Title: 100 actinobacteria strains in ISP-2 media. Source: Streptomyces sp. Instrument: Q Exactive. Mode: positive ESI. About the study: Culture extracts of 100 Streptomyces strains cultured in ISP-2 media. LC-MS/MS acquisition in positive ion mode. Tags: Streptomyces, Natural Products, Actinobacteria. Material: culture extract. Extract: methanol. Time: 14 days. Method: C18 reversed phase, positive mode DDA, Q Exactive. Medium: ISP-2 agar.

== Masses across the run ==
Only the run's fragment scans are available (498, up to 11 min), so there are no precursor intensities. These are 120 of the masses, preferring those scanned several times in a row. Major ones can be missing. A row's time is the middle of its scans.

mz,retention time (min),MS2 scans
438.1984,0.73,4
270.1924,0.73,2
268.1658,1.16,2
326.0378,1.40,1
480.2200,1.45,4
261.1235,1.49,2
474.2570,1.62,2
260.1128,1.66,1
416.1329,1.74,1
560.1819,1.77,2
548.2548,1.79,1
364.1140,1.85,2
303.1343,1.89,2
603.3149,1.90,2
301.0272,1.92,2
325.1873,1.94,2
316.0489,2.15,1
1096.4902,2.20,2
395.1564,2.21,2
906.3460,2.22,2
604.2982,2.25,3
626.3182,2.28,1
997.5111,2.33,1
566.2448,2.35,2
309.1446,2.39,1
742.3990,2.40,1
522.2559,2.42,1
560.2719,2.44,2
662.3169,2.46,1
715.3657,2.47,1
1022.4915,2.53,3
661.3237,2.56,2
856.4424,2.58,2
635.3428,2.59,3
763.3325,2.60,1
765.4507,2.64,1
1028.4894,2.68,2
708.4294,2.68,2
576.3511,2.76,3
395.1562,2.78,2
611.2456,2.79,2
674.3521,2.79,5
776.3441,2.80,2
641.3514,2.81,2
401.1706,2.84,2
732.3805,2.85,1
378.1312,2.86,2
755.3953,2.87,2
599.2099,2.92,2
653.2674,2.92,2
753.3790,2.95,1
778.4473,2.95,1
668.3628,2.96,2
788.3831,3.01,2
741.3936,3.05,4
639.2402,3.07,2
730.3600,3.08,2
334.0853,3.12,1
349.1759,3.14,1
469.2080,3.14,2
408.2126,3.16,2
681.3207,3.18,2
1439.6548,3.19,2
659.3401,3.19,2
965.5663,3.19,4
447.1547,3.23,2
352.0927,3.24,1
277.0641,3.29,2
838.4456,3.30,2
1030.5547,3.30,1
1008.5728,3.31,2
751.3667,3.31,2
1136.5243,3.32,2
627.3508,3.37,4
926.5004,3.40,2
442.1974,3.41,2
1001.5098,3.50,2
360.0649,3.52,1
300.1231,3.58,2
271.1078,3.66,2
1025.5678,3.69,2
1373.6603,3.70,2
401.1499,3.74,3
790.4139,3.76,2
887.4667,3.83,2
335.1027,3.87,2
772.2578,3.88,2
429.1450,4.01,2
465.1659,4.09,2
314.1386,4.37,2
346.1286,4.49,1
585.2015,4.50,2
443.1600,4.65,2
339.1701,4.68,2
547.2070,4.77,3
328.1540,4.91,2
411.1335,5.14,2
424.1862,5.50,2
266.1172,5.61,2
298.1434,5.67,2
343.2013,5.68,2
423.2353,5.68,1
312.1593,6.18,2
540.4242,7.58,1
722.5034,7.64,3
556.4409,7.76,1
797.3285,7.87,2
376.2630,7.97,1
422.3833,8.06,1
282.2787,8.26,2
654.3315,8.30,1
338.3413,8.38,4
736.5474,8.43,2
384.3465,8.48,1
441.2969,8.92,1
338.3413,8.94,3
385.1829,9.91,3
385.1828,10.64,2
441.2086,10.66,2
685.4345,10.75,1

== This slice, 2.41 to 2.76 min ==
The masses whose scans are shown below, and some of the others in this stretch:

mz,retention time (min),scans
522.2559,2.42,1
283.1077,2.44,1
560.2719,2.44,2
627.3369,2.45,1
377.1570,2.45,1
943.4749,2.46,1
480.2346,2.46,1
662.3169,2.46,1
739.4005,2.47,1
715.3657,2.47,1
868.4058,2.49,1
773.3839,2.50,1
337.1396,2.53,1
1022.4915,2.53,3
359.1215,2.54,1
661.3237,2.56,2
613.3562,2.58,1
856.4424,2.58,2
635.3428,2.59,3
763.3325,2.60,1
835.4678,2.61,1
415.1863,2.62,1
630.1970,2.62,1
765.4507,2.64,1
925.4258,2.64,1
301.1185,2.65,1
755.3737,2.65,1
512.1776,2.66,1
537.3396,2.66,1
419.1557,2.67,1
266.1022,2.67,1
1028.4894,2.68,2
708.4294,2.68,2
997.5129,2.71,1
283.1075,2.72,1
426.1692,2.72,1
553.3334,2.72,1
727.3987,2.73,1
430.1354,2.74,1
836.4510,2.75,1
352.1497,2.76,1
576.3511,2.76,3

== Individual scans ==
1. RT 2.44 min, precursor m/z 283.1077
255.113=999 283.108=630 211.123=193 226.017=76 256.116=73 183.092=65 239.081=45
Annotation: Peaks explained: 255.113 C15H15N2O2+, 211.123 C14H15N2+. C16H15N2O3+; most likely C16H14N2O3 as [M+H]+. No structure assigned.

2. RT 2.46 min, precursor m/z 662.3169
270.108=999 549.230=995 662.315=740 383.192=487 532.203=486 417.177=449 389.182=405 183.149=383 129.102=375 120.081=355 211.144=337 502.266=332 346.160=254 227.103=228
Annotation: Assigned ions: 549.230 C24H33N6O9+, 532.203 C24H30N5O9+, 183.149 C10H19N2O+, 120.081 C8H10N+. C30H44N7O10+; most likely C30H43N7O10 as [M+H]+. No structure assigned.

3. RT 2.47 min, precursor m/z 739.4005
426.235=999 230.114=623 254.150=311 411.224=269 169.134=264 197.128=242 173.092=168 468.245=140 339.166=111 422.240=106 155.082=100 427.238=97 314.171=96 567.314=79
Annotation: Fragments with one fitting formula: 173.092 C7H13N2O3+, 155.082 C7H11N2O2+.

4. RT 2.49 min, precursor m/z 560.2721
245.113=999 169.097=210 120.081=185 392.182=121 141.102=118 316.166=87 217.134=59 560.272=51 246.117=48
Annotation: Peaks explained: 392.182 C19H26N3O6+, 245.113 C10H17N2O5+, 169.097 C8H13N2O2+, 120.081 C8H10N+. [M+H]+ of C27H37N5O8; probably CC(N)C(=O)N1CCCC1C(=O)NC(Cc1ccccc1)C(=O)N1CCCC1C(=O)NC(CCC(=O)O)C(=O)O or a near isomer. Class: Polypeptides.

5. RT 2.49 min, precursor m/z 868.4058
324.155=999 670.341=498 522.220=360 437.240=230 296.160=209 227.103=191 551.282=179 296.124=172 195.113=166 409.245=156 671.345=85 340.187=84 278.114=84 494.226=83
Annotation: Ion formula probably C37H58N9O15+. A better scan would help confirm this.

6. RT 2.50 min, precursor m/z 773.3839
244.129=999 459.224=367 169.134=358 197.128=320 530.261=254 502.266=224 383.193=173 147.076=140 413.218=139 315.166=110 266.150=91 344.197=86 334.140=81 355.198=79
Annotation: Fragments with one fitting formula: 147.076 C5H11N2O3+.

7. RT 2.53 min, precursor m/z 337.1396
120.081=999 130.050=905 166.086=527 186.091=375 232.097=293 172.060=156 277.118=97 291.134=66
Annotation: Fragments: 130.050 C5H8NO3+, 120.081 C8H10N+. C16H21N2O6+; most likely C16H20N2O6 as [M+H]+. No structure assigned. Class: Carboxylic acids and derivatives.
Candidates for C16H20N2O6 [M+H]+, with the chance of each: CC(=O)NC(CCC(=O)NC(Cc1ccccc1)C(=O)O)C(=O)O (in silico) (0.19); not listed (0.81)

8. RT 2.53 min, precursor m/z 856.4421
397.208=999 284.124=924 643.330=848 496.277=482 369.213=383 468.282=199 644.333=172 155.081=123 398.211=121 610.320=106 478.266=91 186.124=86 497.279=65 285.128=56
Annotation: Assigned product ions: 186.124 C8H16N3O2+, 155.081 C7H11N2O2+. C37H62N9O14+; most likely C37H61N9O14 as [M+H]+. No structure assigned. Class: Carboxylic acids and derivatives.
Candidates for C37H61N9O14 [M+H]+, with the chance of each: CCC(C)C(NC(=O)C(CCC(=O)O)NC(=O)CNC(=O)C1CCCN1C(=O)C(NC(=O)C(N)CC(N)=O)C(C)C)C(=O)NC(C(=O)NC(CCC(=O)O)C(=O)O)C(C)C (in silico) (0.07); CC(C)CC(NC(=O)C(CCC(=O)O)NC(=O)CNC(=O)C1CCCN1C(=O)C(NC(=O)C(N)CC(N)=O)C(C)C)C(=O)NC(C(=O)NC(CCC(=O)O)C(=O)O)C(C)C (in silico) (0.04); not listed (0.89)

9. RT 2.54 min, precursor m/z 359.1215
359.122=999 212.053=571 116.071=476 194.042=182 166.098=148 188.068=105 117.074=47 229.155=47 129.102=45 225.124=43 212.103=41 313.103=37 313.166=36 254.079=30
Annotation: Appears at about the same time as scan 7, and together they fit one molecule, C16H20N2O6, as [M+H]+ there and [M+Na]+ here. Going by this scan only: Fragments with one fitting formula: 116.071 C5H10NO2+.

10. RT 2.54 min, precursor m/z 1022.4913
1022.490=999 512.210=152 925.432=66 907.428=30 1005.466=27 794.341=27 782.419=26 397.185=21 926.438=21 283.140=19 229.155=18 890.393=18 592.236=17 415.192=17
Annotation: Losses from the precursor: NH3 to 1005.466.

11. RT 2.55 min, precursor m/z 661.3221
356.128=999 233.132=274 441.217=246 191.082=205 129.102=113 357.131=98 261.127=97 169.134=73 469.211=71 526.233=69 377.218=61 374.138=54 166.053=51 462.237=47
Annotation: Fragments with one fitting formula: 169.134 C9H17N2O+.

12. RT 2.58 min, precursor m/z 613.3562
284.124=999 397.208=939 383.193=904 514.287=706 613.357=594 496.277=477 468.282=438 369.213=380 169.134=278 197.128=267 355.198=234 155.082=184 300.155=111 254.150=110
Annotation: Peaks explained: 514.287 C23H40N5O8+, 397.208 C18H29N4O6+, 383.193 C17H27N4O6+, 284.124 C12H18N3O5+. C28H49N6O9+; most likely C28H48N6O9 as [M+H]+. No structure assigned.

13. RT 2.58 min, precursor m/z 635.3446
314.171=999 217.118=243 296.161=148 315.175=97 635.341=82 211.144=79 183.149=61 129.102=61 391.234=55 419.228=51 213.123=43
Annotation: Fragments: 314.171 C14H24N3O5+, 296.161 C14H22N3O4+, 211.144 C11H19N2O2+, 183.149 C10H19N2O+. C30H47N6O9+; most likely C30H46N6O9 as [M+H]+. No structure assigned.
Candidates for C30H46N6O9 [M+H]+, with the chance of each: CC(C)CC(NC(=O)C1CCCN1C(=O)C1CCC(=O)N1)C(=O)N1CCCC1C(=O)N1CCCC1C(=O)NC(C(=O)O)C(C)O (in silico) (0.13); CCC(C)C(NC(=O)C1CCCN1C(=O)C1CCC(=O)N1)C(=O)N1CCCC1C(=O)N1CCCC1C(=O)NC(C(=O)O)C(C)O (in silico) (0.03); not listed (0.84)

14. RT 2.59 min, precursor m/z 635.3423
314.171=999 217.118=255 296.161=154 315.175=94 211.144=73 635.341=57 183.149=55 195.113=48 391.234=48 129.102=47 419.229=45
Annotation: Fragment formulas: 314.171 C14H24N3O5+, 217.118 C9H17N2O4+. C30H47N6O9+; most likely C30H46N6O9 as [M+H]+. No structure assigned. Class: Polypeptides.
Candidates for C30H46N6O9 [M+H]+, with the chance of each: CC(C)CC(NC(=O)C1CCCN1C(=O)C1CCC(=O)N1)C(=O)N1CCCC1C(=O)N1CCCC1C(=O)NC(C(=O)O)C(C)O (in silico) (0.13); CCC(C)C(NC(=O)C1CCCN1C(=O)C1CCC(=O)N1)C(=O)N1CCCC1C(=O)N1CCCC1C(=O)NC(C(=O)O)C(C)O (in silico) (0.03); not listed (0.84)

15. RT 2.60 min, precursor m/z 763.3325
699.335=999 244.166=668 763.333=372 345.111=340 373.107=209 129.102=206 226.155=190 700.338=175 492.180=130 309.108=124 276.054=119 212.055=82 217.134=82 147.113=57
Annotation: Peaks explained: 244.166 C11H22N3O3+, 226.155 C11H20N3O2+. Ion formula probably C35H51N6O11S+.

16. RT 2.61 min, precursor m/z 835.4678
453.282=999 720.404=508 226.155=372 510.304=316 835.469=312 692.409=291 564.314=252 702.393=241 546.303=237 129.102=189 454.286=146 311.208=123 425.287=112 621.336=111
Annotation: Fragments: 311.208 C15H27N4O3+, 226.155 C11H20N3O2+. Ion formula probably C38H63N10O11+.

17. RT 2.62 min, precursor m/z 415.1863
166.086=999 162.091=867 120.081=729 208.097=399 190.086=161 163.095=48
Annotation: Assigned product ions: 166.086 C9H12NO2+, 162.091 C10H12NO+, 120.081 C8H10N+. The ion is C22H27N2O6+. Class: Carboxylic acids and derivatives.

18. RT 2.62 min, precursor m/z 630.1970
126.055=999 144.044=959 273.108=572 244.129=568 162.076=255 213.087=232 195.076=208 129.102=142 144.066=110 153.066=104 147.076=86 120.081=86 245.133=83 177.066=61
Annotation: Fragments with one fitting formula: 147.076 C5H11N2O3+, 144.066 C6H10NO3+, 126.055 C6H8NO2+, 120.081 C8H10N+. Ranked ion formulas (unconfirmed): C22H36N3O18+ 0.09.

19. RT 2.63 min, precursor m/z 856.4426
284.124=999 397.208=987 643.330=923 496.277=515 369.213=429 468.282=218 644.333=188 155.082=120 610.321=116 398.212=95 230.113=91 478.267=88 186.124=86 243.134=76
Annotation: Peaks explained: 230.113 C9H16N3O4+, 186.124 C8H16N3O2+, 155.082 C7H11N2O2+. C37H62N9O14+; most likely C37H61N9O14 as [M+H]+. No structure assigned. Class: Carboxylic acids and derivatives.
Candidates for C37H61N9O14 [M+H]+, with the chance of each: CCC(C)C(NC(=O)C(CCC(=O)O)NC(=O)CNC(=O)C1CCCN1C(=O)C(NC(=O)C(N)CC(N)=O)C(C)C)C(=O)NC(C(=O)NC(CCC(=O)O)C(=O)O)C(C)C (in silico) (0.07); CC(C)CC(NC(=O)C(CCC(=O)O)NC(=O)CNC(=O)C1CCCN1C(=O)C(NC(=O)C(N)CC(N)=O)C(C)C)C(=O)NC(C(=O)NC(CCC(=O)O)C(=O)O)C(C)C (in silico) (0.04); not listed (0.89)

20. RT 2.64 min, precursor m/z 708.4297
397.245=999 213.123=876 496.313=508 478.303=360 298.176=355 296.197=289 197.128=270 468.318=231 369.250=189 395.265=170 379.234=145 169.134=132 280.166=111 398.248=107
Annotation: Assigned product ions: 496.313 C24H42N5O6+, 296.197 C15H26N3O3+, 213.123 C10H17N2O3+. [M+H]+ of C34H57N7O9; probably CC(C)C(NC(=O)C(NC(=O)C1CCCN1C(=O)C(N)C(C)O)C(C)C)C(=O)NC(C(=O)N1CCCC1C(=O)N1CCCC1C(=O)O)C(C)C or a near isomer. Class: Polypeptides.

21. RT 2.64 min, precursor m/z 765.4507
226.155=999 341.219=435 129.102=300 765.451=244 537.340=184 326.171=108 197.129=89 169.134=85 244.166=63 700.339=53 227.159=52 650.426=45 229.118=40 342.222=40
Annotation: C36H61N8O10+; most likely C36H60N8O10 as [M+H]+. No structure assigned. Class: Carboxylic acids and derivatives.

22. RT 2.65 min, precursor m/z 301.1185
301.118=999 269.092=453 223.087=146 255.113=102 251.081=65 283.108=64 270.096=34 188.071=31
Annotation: Peaks explained: 269.092 C15H13N2O3+, 255.113 C15H15N2O2+, 251.081 C15H11N2O2+, 223.087 C14H11N2O+. C16H17N2O4+; most likely C16H16N2O4 as [M+H]+. No structure assigned.

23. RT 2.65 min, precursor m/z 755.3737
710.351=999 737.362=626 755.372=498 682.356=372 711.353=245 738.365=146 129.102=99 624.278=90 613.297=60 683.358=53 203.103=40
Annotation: Losses from the precursor: H2O to 737.362, CH3NO to 710.351.

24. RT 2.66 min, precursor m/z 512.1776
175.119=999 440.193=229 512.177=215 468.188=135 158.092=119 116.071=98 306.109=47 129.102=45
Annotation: Losses from the precursor: CO2 to 468.188. Fragments with one fitting formula: 116.071 C5H10NO2+.

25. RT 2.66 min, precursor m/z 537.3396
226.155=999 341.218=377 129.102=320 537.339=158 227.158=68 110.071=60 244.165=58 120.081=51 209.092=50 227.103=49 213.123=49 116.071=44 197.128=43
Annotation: C26H45N6O6+; most likely C26H44N6O6 as [M+H]+. No structure assigned. Class: Polypeptides.
Candidates for C26H44N6O6 [M+H]+, with the chance of each: CC(C)C(NC(=O)C1CCCN1)C(=O)N1CCCC1C(=O)NC(CCCCN)C(=O)N1CCCC1C(=O)O (in silico) (0.17); not listed (0.83)

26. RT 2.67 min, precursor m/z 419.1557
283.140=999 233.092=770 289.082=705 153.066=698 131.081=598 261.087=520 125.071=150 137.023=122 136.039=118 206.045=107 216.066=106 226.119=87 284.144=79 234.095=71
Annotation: Fragments: 289.082 C14H13N2O5+, 283.140 C12H19N4O4+, 261.087 C13H13N2O4+, 233.092 C12H13N2O3+, 153.066 C7H9N2O2+, 131.081 C5H11N2O2+. C19H23N4O7+; most likely C19H22N4O7 as [M+H]+. No structure assigned. Class: Carboxylic acids and derivatives.

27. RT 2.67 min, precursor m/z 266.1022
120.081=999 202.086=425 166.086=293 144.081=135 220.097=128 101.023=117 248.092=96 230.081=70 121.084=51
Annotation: Losses from the precursor: CH2O2 to 220.097, CH2O2 + H2O to 202.086. Fragments: 202.086 C12H12NO2+, 166.086 C9H12NO2+, 144.081 C10H10N+, 120.081 C8H10N+. [M+H]+ of C13H15NO5, probably N-succinyl-phenylalanine, O=C(O)CCC(=O)NC(Cc1ccccc1)C(=O)O. Class: Carboxylic acids and derivatives.
Candidates for C13H15NO5 [M+H]+, with the chance of each: N-succinyl-phenylalanine, O=C(O)CCC(=O)NC(Cc1ccccc1)C(=O)O (0.74); not listed (0.26)

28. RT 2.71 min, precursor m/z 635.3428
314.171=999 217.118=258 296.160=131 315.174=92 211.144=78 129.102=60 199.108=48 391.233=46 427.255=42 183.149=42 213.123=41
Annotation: Assigned product ions: 314.171 C14H24N3O5+, 217.118 C9H17N2O4+. C30H47N6O9+; most likely C30H46N6O9 as [M+H]+. No structure assigned.
Candidates for C30H46N6O9 [M+H]+, with the chance of each: CC(C)CC(NC(=O)C1CCCN1C(=O)C1CCC(=O)N1)C(=O)N1CCCC1C(=O)N1CCCC1C(=O)NC(C(=O)O)C(C)O (in silico) (0.13); CCC(C)C(NC(=O)C1CCCN1C(=O)C1CCC(=O)N1)C(=O)N1CCCC1C(=O)N1CCCC1C(=O)NC(C(=O)O)C(C)O (in silico) (0.03); not listed (0.84)

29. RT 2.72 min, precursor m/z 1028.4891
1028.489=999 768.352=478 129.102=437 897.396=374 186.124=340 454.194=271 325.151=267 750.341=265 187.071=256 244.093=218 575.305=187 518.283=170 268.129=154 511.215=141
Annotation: No confident match or formula.

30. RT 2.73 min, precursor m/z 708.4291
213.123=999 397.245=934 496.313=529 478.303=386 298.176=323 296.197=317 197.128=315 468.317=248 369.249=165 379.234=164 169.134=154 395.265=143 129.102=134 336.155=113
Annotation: Peaks explained: 496.313 C24H42N5O6+, 296.197 C15H26N3O3+, 213.123 C10H17N2O3+, 197.128 C10H17N2O2+. [M+H]+ of C34H57N7O9; probably CC(C)C(NC(=O)C(NC(=O)C1CCCN1C(=O)C(N)C(C)O)C(C)C)C(=O)NC(C(=O)N1CCCC1C(=O)N1CCCC1C(=O)O)C(C)C or a near isomer. Class: Polypeptides.

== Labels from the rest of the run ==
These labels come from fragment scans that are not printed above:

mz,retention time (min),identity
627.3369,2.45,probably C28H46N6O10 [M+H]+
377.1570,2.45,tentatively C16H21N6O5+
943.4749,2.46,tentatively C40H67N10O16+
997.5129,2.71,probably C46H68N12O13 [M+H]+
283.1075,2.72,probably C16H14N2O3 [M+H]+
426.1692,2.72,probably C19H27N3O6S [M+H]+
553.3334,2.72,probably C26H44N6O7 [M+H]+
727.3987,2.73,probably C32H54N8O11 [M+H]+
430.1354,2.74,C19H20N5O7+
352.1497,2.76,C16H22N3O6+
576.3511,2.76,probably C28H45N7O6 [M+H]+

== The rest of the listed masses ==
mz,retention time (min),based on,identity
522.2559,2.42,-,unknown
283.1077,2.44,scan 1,probably C16H14N2O3 [M+H]+
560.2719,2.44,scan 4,"likely CC(N)C(=O)N1CCCC1C(=O)NC(Cc1ccccc1)C(=O)N1CCCC1C(=O)NC(CCC(=O)O)C(=O)O or an isomer, C27H37N5O8 [M+H]+"
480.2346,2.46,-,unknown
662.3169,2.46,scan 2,probably C30H43N7O10 [M+H]+
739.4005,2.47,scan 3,unknown
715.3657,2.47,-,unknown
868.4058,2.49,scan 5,tentatively C37H58N9O15+
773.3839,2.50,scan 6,unknown
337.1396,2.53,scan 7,probably C16H20N2O6 [M+H]+
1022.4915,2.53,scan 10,unknown
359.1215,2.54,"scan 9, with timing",probably [M+Na]+ of the molecule that gives 337.1396 (C16H20N2O6)
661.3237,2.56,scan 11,unknown
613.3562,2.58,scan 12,probably C28H48N6O9 [M+H]+
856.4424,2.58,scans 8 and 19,probably C37H61N9O14 [M+H]+
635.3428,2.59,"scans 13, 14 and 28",probably C30H46N6O9 [M+H]+
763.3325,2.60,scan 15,tentatively C35H51N6O11S+
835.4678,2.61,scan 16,tentatively C38H63N10O11+
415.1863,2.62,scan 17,C22H27N2O6+
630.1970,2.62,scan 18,unknown
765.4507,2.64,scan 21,probably C36H60N8O10 [M+H]+
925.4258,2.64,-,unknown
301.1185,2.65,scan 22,probably C16H16N2O4 [M+H]+
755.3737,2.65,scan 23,unknown
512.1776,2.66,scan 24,unknown
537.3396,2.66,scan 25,probably C26H44N6O6 [M+H]+
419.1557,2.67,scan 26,probably C19H22N4O7 [M+H]+
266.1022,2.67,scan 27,"likely N-succinyl-phenylalanine, C13H15NO5 [M+H]+"
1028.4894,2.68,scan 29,unknown
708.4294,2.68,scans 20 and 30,"likely CC(C)C(NC(=O)C(NC(=O)C1CCCN1C(=O)C(N)C(C)O)C(C)C)C(=O)NC(C(=O)N1CCCC1C(=O)N1CCCC1C(=O)O)C(C)C or an isomer, C34H57N7O9 [M+H]+"
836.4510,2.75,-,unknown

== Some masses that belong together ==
- At 2.53 min, 2 masses probably come from one molecule, C16H20N2O6: 337.1396 [M+H]+ and 359.1215 [M+Na]+.